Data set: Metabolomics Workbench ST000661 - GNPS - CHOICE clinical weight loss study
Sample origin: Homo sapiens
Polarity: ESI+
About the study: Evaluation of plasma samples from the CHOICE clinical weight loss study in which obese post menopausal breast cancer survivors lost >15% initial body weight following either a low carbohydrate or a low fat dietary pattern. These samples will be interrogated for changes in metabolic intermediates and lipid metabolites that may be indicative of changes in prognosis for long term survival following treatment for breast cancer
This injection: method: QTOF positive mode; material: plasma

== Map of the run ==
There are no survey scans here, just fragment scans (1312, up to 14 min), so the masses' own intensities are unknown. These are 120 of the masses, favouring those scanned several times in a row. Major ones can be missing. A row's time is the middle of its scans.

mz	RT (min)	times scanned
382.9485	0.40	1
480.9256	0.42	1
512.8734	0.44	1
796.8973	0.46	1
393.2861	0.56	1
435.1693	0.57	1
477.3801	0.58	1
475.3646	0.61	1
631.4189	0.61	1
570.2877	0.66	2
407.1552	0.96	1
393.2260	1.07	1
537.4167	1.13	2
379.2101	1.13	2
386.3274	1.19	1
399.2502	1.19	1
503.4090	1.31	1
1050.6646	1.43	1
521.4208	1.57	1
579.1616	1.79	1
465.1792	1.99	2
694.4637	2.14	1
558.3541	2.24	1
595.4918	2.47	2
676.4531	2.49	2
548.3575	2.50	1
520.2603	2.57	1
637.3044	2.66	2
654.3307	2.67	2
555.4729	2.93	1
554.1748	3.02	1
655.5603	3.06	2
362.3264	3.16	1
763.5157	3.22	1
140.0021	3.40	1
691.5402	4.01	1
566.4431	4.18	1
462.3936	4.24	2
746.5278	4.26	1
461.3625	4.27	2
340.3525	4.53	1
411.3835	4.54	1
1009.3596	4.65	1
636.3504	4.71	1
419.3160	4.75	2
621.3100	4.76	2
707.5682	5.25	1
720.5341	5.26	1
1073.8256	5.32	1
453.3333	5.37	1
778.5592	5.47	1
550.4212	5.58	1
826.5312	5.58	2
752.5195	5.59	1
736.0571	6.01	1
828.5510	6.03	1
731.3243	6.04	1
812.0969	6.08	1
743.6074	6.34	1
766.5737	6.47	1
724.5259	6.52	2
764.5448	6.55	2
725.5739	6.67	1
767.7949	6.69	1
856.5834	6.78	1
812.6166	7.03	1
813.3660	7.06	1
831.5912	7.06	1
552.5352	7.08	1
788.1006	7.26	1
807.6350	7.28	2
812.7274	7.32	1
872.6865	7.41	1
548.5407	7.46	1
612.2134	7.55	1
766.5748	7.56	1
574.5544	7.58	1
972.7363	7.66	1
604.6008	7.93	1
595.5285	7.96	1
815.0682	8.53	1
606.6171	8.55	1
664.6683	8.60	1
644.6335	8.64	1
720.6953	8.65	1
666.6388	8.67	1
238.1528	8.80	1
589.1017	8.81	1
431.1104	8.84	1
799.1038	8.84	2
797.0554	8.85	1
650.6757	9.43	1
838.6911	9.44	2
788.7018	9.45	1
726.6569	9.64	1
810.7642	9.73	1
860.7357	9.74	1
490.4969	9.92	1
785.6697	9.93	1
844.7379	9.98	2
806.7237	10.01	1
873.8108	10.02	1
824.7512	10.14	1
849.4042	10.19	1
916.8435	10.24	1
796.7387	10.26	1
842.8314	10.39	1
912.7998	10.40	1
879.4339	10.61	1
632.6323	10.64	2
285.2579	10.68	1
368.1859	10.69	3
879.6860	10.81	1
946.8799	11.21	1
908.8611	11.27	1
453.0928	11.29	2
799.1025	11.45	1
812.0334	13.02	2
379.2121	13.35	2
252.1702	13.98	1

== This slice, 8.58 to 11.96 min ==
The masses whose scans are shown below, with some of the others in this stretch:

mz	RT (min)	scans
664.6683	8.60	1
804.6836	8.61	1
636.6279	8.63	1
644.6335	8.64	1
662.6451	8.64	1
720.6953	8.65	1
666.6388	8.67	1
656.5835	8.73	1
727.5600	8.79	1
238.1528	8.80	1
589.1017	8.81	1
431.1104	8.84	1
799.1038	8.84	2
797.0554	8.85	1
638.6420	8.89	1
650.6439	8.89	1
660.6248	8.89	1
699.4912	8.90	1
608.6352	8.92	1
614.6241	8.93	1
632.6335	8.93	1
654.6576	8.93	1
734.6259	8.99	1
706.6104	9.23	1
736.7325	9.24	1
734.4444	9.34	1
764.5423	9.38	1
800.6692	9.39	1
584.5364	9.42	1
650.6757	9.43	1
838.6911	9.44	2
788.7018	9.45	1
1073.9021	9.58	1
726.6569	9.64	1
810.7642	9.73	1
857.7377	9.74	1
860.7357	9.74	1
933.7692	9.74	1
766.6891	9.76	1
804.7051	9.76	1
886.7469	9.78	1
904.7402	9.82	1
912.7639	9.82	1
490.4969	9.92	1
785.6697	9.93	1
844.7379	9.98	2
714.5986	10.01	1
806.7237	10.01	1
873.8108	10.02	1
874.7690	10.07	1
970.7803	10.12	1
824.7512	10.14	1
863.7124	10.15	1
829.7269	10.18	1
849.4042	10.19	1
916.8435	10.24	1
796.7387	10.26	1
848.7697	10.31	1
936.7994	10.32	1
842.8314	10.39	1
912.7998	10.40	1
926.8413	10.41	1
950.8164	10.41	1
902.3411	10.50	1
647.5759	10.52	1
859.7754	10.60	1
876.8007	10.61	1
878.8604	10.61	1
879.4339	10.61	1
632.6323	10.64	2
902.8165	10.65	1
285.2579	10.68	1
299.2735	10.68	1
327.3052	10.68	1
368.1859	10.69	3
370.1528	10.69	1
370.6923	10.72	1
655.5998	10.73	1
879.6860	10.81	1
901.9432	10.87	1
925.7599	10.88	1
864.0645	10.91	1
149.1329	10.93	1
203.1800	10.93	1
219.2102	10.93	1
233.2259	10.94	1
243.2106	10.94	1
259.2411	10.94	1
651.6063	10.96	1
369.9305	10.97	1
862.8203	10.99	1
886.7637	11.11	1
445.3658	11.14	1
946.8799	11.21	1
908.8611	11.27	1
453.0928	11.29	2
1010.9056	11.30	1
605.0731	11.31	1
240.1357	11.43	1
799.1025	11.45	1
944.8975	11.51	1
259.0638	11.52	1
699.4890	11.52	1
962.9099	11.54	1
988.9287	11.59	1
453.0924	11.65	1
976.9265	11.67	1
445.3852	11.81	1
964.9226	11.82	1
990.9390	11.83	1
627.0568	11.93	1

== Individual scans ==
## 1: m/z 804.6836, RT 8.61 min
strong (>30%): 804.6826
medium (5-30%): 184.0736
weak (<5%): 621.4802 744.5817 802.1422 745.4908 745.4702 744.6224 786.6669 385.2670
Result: Lipid: PC O-38:0 (C46H94NO7P, [M+H]+). Sum composition; the individual chains are not resolved.
Fragment ions:
  184.0736: C5H15NO4P+
  804.6826: precursor

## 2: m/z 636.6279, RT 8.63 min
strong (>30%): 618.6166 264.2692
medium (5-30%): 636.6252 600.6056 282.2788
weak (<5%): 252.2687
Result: The fragments point to ceramide: Cer 18:1;O2/23:0, C41H81NO3, [M+H]+.
Fragment ions:
  252.2687: C17H34N+
  264.2692: C18H34N+
  282.2788: C18H36NO+
  618.6166: C41H80NO2+ (loss of H2O)
  636.6252: precursor

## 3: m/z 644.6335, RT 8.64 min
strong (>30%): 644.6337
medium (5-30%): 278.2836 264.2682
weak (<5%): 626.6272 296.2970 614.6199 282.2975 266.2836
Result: Composition C43H82NO2+; not identified further. Class: Sphingolipids.
Fragment ions:
  264.2682: C18H34N+
  266.2836: C18H36N+
  278.2836: C19H36N+
  626.6272: C43H80NO+ (loss of H2O)
  644.6337: precursor

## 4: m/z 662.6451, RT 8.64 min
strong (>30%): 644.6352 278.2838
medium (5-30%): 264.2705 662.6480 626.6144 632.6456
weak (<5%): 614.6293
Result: Tentatively the lipid Cer 43:2;O2 (C43H83NO3, [M+H]+).
Fragment ions:
  278.2838: C19H36N+
  644.6352: C43H82NO2+ (loss of H2O)
  662.6480: precursor

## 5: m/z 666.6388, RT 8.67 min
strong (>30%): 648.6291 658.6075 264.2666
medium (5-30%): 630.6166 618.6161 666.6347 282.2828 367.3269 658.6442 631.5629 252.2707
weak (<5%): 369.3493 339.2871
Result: Tentatively the lipid Cer 42:1;O3 (C42H83NO4, [M+H]+). This scan alone may not settle the call.
Fragment ions:
  630.6166: C42H80NO2+ (loss of 2 H2O)
  648.6291: C42H82NO3+ (loss of H2O)
  666.6347: precursor

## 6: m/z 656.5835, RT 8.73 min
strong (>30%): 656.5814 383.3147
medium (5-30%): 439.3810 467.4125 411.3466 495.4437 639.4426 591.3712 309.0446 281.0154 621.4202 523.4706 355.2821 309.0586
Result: triacylglycerol; TG 36:0; C39H74O6; [M+NH4]+. Only the total of carbons and double bonds is known.
Fragment ions:
  383.3147: C23H43O4+
  411.3466: C25H47O4+
  439.3810: C27H51O4+
  467.4125: C29H55O4+
  495.4437: C31H59O4+
  523.4706: C33H63O4+
  656.5814: precursor

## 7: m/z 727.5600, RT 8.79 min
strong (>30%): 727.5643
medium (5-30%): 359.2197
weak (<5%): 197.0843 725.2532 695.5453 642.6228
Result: Ion formula probably C47H76NaO4+. This ion alone may not settle the call.
Fragment ions:
  359.2197: C20H32NaO4+
  727.5643: precursor

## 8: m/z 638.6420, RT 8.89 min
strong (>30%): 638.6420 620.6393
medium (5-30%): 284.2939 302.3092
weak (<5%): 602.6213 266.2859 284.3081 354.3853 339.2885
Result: Composition C41H84NO3+; not identified further. This scan alone may not settle the call.

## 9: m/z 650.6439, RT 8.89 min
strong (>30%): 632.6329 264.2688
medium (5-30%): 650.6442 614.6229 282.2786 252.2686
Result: Lipid: Cer 18:1;O2/24:0 (C42H83NO3, [M+H]+). Double-bond positions are not determined.
Fragment ions:
  252.2686: C17H34N+
  264.2688: C18H34N+
  282.2786: C18H36NO+
  614.6229: C42H80NO+ (loss of 2 H2O)
  632.6329: C42H82NO2+ (loss of H2O)
  650.6442: precursor

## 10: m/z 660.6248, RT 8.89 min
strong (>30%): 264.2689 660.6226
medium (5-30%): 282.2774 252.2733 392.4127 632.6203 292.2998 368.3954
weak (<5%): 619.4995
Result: Lipid: Cer 18:1;O2/25:2 (C43H81NO3, [M+H]+). Double-bond positions are not determined.
Fragment ions:
  264.2689: C18H34N+
  292.2998: C20H38N+
  660.6226: precursor

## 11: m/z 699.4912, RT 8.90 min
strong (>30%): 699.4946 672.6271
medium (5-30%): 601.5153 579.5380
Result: Ion formula probably C37H73NaO8P+. This scan alone may not settle the call.

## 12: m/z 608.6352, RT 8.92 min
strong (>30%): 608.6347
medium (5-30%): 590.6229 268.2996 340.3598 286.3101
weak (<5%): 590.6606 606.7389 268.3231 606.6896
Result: Likely formula C40H81NO2 ([M+H]+, ion C40H82NO2+). Class: Fatty Acyls.
Fragment ions:
  268.2996: C18H38N+
  286.3101: C18H40NO+
  340.3598: C22H46NO+
  590.6229: C40H80NO+ (loss of H2O)
  608.6347: precursor

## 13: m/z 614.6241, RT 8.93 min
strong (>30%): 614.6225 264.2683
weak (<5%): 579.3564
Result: Appears at about the same time as scan 9, and together they fit one molecule, C42H83NO3, as [M+H]+ there and [M+H-2H2O]+ here. The ion is then C42H80NO+.
Fragment ions:
  264.2683: C18H34N+
  614.6225: precursor

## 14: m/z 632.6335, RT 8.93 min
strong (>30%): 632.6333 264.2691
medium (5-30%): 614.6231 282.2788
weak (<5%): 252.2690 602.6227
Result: Appears at about the same time as scan 9, and the two masses fit one molecule, C42H83NO3, as [M+H]+ there and [M+H-H2O]+ here. The ion is then C42H82NO2+.
Fragment ions:
  252.2690: C17H34N+
  264.2691: C18H34N+
  282.2788: C18H36NO+
  602.6227: C41H80NO+ (loss of CH2O)
  614.6231: C42H80NO+ (loss of H2O)

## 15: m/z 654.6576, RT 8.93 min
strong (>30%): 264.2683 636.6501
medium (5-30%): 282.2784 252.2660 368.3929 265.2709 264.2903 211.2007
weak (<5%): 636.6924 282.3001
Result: Ion formula probably C42H86NO3+. The selected precursor is its M+2 isotope peak.

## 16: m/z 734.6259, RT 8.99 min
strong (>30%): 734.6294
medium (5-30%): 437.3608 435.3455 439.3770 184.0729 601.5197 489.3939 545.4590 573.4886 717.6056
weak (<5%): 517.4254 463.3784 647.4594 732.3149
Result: triacylglycerol; TG 42:3; C45H80O6; [M+NH4]+. Only the total of carbons and double bonds is known.
Fragment ions:
  435.3455: C27H47O4+
  439.3770: C27H51O4+
  463.3784: C29H51O4+
  489.3939: C31H53O4+
  517.4254: C33H57O4+
  545.4590: C35H61O4+
  573.4886: C37H65O4+
  601.5197: C39H69O4+
  717.6056: C45H81O6+ (loss of NH3)
  734.6294: precursor

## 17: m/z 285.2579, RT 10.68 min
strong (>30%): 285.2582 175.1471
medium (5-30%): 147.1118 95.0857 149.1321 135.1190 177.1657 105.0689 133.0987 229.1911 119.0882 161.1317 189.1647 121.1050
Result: Ion formula probably C21H33+. This scan alone may not settle the call.

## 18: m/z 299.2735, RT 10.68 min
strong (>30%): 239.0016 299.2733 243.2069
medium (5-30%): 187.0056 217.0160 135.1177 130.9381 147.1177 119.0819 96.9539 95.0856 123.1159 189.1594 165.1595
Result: Ion formula probably C22H35+. This spectrum alone may not be enough to confirm it. Some main peaks are unassigned, so the spectrum may be mixed.

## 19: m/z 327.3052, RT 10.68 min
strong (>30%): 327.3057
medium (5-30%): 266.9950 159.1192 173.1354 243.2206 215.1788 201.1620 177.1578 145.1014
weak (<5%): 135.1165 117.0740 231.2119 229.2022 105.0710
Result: Low-mass fragments fit 145.1014 C11H13+, 135.1165 C10H15+. No confident formula. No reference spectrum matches.

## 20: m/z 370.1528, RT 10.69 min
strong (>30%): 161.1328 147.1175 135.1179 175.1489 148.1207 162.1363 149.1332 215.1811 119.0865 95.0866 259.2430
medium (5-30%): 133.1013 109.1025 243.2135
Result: Low-mass fragments fit 161.1328 C12H17+, 149.1332 C11H17+, 147.1175 C11H15+, 133.1013 C10H13+, 119.0865 C9H11+. No confident formula. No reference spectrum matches.

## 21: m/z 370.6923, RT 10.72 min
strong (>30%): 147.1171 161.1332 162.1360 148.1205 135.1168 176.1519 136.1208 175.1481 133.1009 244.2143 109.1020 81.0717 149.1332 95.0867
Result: Low-mass fragments fit 161.1332 C12H17+, 149.1332 C11H17+, 147.1171 C11H15+, 135.1168 C10H15+, 133.1009 C10H13+, 109.1020 C8H13+. No confident formula. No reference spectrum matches.

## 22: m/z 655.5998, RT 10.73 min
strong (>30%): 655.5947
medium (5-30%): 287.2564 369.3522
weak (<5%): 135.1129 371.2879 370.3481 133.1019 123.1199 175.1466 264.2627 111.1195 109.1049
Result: Low-mass fragments fit 135.1129 C5H15N2O2+, 133.1019 C10H13+. No confident formula. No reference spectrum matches.

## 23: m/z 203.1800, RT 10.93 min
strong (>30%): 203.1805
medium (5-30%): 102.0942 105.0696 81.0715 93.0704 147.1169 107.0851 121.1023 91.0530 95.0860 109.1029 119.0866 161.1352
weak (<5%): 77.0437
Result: Composition C15H23+; not identified further. This scan alone may not settle the call.
Fragment ions:
  93.0704: C7H9+
  95.0860: C7H11+
  105.0696: C8H9+ (loss of C7H14)
  107.0851: C8H11+ (loss of C7H12)
  119.0866: C9H11+ (loss of C6H12)
  121.1023: C9H13+ (loss of C6H10)
  147.1169: C11H15+ (loss of C4H8)
  203.1805: precursor

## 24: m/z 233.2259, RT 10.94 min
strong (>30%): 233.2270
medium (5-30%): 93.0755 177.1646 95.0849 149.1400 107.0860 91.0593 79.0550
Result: Ion formula probably C17H29+.
Fragment ions:
  79.0550: C6H7+
  95.0849: C7H11+
  107.0860: C8H11+
  177.1646: C13H21+ (loss of C4H8)
  233.2270: precursor

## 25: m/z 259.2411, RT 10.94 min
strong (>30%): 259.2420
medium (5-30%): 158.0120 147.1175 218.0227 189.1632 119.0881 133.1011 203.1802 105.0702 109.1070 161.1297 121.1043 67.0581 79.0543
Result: Ion formula probably C19H31+.

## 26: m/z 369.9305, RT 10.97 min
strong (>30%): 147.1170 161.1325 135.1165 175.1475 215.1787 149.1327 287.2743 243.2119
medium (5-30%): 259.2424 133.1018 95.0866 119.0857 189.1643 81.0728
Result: Low-mass fragments fit 161.1325 C12H17+, 149.1327 C11H17+, 147.1170 C11H15+, 135.1165 C10H15+, 133.1018 C10H13+, 119.0857 C9H11+. No confident formula. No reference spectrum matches.

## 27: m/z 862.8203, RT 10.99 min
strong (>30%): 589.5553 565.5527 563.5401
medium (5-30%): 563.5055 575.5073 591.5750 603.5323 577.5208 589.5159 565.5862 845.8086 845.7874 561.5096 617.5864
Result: Ion formula probably C55H108NO5+.
Fragment ions:
  563.5055: C36H67O4+
  563.5401: C37H71O3+
  577.5208: C37H69O4+
  589.5553: C39H73O3+
  591.5750: C39H75O3+
  617.5864: C41H77O3+

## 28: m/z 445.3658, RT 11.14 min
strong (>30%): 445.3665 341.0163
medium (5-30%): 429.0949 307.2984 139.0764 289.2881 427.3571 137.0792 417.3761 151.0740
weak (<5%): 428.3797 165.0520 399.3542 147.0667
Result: Composition C29H49O3+; not identified further. This scan alone may not settle the call.

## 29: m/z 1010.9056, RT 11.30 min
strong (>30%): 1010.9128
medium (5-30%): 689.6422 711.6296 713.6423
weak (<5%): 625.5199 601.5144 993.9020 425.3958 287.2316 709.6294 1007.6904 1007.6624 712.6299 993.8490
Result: Lipid: TG 62:5 (C65H116O6, [M+NH4]+).
Fragment ions:
  625.5199: C41H69O4+
  689.6422: C45H85O4+
  711.6296: C47H83O4+
  713.6423: C47H85O4+
  1010.9128: precursor

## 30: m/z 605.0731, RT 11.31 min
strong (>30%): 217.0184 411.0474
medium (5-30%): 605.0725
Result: Formula candidates: C21H21N2O19+, score 0.09. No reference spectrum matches.

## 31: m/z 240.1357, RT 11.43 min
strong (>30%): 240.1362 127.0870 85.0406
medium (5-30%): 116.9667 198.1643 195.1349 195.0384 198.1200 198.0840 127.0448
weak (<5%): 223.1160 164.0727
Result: Low-mass fragments fit 127.0870 C6H11N2O+, 85.0406 C3H5N2O+. No confident formula. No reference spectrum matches.

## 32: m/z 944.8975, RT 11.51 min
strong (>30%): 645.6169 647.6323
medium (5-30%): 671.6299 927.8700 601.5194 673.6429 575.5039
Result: Ion formula probably C61H118NO5+.
Fragment ions:
  575.5039: C37H67O4+
  645.6169: C43H81O3+
  647.6323: C43H83O3+

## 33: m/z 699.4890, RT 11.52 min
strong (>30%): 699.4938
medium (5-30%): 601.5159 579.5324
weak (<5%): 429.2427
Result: Likely formula C37H73O8P ([M+Na]+, ion C37H73NaO8P+). Class: Glycerophospholipids.
Fragment ions:
  579.5324: C35H72NaO4+
  601.5159: C37H70NaO4+ (loss of H3PO4)
  699.4938: precursor

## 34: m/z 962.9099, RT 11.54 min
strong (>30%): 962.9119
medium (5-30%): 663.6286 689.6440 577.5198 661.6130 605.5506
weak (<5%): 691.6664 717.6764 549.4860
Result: Level 3: TG 58:1 | C61H116O6 | [M+NH4]+.
Fragment ions:
  549.4860: C35H65O4+
  577.5198: C37H69O4+
  605.5506: C39H73O4+
  661.6130: C43H81O4+
  663.6286: C43H83O4+
  689.6440: C45H85O4+
  717.6764: C47H89O4+
  962.9119: precursor

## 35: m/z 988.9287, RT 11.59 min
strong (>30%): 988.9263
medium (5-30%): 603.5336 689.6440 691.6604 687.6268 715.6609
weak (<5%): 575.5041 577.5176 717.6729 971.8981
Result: [M+NH4]+ of TG 60:2, C63H118O6 (rule-based lipid annotation). Sum composition; the individual chains are not resolved.
Fragment ions:
  575.5041: C37H67O4+
  577.5176: C37H69O4+
  603.5336: C39H71O4+
  687.6268: C45H83O4+
  689.6440: C45H85O4+
  691.6604: C45H87O4+
  715.6609: C47H87O4+
  971.8981: C63H119O6+ (loss of NH3)
  988.9263: precursor

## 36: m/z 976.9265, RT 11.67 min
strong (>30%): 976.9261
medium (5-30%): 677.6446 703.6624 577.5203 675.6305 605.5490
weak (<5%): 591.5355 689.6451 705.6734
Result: [M+NH4]+ of TG 59:1, C62H118O6 (rule-based lipid annotation).
Fragment ions:
  577.5203: C37H69O4+
  591.5355: C38H71O4+
  605.5490: C39H73O4+
  675.6305: C44H83O4+
  677.6446: C44H85O4+
  689.6451: C45H85O4+
  703.6624: C46H87O4+
  705.6734: C46H89O4+
  976.9261: precursor

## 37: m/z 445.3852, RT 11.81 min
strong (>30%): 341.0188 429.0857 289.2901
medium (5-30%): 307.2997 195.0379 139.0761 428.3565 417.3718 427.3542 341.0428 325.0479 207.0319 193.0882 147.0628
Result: Low-mass fragments fit 139.0761 C8H11O2+. No confident formula. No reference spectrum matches.

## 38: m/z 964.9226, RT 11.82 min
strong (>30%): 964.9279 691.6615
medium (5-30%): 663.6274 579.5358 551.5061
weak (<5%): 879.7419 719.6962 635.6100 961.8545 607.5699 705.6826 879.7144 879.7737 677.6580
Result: triacylglycerol; TG 58:0; C61H118O6; [M+NH4]+. Sum composition; the individual chains are not resolved.
Fragment ions:
  551.5061: C35H67O4+
  579.5358: C37H71O4+
  607.5699: C39H75O4+
  663.6274: C43H83O4+
  691.6615: C45H87O4+
  719.6962: C47H91O4+
  964.9279: precursor

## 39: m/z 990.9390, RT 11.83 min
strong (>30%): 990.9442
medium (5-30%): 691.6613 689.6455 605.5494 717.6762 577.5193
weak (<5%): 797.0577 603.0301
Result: Level 3: TG 60:1 | C63H120O6 | [M+NH4]+.
Fragment ions:
  577.5193: C37H69O4+
  605.5494: C39H73O4+
  689.6455: C45H85O4+
  691.6613: C45H87O4+
  717.6762: C47H89O4+
  990.9442: precursor

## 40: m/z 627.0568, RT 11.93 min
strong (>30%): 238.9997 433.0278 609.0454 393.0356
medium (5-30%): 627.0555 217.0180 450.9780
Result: Ion C20H25BrFN4O13+; neutral C20H24BrFN4O13, RDBE 10; structure open.
Fragment ions:
  609.0454: C20H23BrFN4O12+ (loss of H2O)
  627.0555: precursor

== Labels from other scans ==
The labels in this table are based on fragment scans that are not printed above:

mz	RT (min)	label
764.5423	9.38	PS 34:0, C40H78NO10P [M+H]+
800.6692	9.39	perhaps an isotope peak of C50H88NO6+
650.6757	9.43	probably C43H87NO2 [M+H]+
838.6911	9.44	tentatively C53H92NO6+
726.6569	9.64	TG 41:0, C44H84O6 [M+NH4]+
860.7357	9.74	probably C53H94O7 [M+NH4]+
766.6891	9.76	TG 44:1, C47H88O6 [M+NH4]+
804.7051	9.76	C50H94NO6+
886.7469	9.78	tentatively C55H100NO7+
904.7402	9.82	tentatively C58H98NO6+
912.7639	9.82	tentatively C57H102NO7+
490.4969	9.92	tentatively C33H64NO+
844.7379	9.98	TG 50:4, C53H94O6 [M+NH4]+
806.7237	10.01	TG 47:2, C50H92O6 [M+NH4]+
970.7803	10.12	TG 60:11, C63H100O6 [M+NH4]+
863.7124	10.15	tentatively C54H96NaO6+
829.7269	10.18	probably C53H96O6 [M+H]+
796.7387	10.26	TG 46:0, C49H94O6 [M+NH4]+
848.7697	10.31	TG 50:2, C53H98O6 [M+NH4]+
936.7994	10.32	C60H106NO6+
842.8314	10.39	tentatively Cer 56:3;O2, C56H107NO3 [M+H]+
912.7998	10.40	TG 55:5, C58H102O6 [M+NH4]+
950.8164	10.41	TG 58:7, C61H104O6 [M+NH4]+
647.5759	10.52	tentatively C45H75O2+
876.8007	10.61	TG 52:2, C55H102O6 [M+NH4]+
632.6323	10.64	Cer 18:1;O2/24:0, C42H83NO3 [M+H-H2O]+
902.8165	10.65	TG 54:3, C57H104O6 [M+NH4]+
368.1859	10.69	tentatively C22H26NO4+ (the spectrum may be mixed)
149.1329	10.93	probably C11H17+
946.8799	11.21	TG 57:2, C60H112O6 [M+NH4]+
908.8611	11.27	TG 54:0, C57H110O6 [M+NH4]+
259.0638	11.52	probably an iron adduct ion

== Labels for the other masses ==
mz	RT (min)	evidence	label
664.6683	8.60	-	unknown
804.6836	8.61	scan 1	PC O-38:0, C46H94NO7P [M+H]+
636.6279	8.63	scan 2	Cer 18:1;O2/23:0, C41H81NO3 [M+H]+
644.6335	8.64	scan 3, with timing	probably [M+H-H2O]+ of the molecule that gives 662.6451 (tentatively Cer 43:2;O2)
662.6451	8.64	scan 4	tentatively Cer 43:2;O2, C43H83NO3 [M+H]+
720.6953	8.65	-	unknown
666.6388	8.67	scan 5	tentatively Cer 42:1;O3, C42H83NO4 [M+H]+
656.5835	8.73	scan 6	TG 36:0, C39H74O6 [M+NH4]+
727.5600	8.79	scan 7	tentatively C47H76NaO4+
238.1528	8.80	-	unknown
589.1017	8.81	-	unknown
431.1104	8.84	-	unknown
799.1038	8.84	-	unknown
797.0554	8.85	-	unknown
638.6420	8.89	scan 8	probably C41H84NO3+
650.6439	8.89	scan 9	Cer 18:1;O2/24:0, C42H83NO3 [M+H]+
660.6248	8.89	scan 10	Cer 18:1;O2/25:2, C43H81NO3 [M+H]+
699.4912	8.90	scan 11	tentatively C37H73NaO8P+
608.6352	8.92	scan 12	probably C40H81NO2 [M+H]+
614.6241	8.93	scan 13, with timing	probably [M+H-2H2O]+ of the molecule that gives 650.6439 (Cer 18:1;O2/24:0)
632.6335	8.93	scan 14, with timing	probably [M+H-H2O]+ of the molecule that gives 650.6439 (Cer 18:1;O2/24:0)
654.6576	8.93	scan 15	perhaps an isotope peak of C42H86NO3+
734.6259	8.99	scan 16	TG 42:3, C45H80O6 [M+NH4]+
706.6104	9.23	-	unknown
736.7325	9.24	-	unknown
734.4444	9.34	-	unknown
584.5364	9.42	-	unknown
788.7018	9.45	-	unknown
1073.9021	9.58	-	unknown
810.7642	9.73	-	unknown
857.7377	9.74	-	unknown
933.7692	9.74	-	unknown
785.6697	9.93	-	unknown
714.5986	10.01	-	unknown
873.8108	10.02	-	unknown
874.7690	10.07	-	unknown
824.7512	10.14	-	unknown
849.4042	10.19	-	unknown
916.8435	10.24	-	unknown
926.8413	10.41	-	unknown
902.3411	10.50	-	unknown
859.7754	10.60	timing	probably [M+H]+ of the molecule that gives 876.8007 (TG 52:2)
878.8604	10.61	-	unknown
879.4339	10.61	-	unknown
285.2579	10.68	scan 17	tentatively C21H33+
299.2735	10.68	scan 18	tentatively C22H35+ (the spectrum may be mixed)
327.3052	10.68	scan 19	unknown
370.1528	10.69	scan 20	unknown
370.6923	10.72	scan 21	unknown
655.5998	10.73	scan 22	unknown
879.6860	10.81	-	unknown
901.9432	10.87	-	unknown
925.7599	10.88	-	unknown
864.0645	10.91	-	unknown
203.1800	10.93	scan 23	probably C15H23+
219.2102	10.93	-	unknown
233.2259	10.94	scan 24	tentatively C17H29+
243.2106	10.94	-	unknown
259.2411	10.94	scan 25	tentatively C19H31+
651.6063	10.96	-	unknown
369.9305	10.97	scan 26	unknown
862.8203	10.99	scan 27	tentatively C55H108NO5+
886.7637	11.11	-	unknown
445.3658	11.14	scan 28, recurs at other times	probably C29H49O3+ (perhaps background, or a peak's tail)
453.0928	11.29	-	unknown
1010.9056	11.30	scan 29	TG 62:5, C65H116O6 [M+NH4]+
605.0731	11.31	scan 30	unknown
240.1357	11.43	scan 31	unknown
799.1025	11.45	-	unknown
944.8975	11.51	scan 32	tentatively C61H118NO5+
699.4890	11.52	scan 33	probably C37H73O8P [M+Na]+
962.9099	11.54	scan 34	TG 58:1, C61H116O6 [M+NH4]+
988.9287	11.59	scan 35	TG 60:2, C63H118O6 [M+NH4]+
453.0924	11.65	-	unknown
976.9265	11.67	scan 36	TG 59:1, C62H118O6 [M+NH4]+
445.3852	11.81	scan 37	unknown
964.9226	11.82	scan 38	TG 58:0, C61H118O6 [M+NH4]+
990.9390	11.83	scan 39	TG 60:1, C63H120O6 [M+NH4]+
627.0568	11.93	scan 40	C20H25BrFN4O13+

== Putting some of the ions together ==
- At 8.64 min, 2 masses probably come from one molecule, tentatively Cer 43:2;O2 (C43H83NO3): 662.6451 [M+H]+ and 644.6335 [M+H-H2O]+.
- At 8.89 min, 3 masses probably come from one molecule, Cer 18:1;O2/24:0 (C42H83NO3): 650.6439 [M+H]+, 632.6335 [M+H-H2O]+ and 614.6241 [M+H-2H2O]+.
- At 10.61 min, 2 masses probably come from one molecule, TG 52:2 (C55H102O6): 876.8007 [M+NH4]+ and 859.7754 [M+H]+.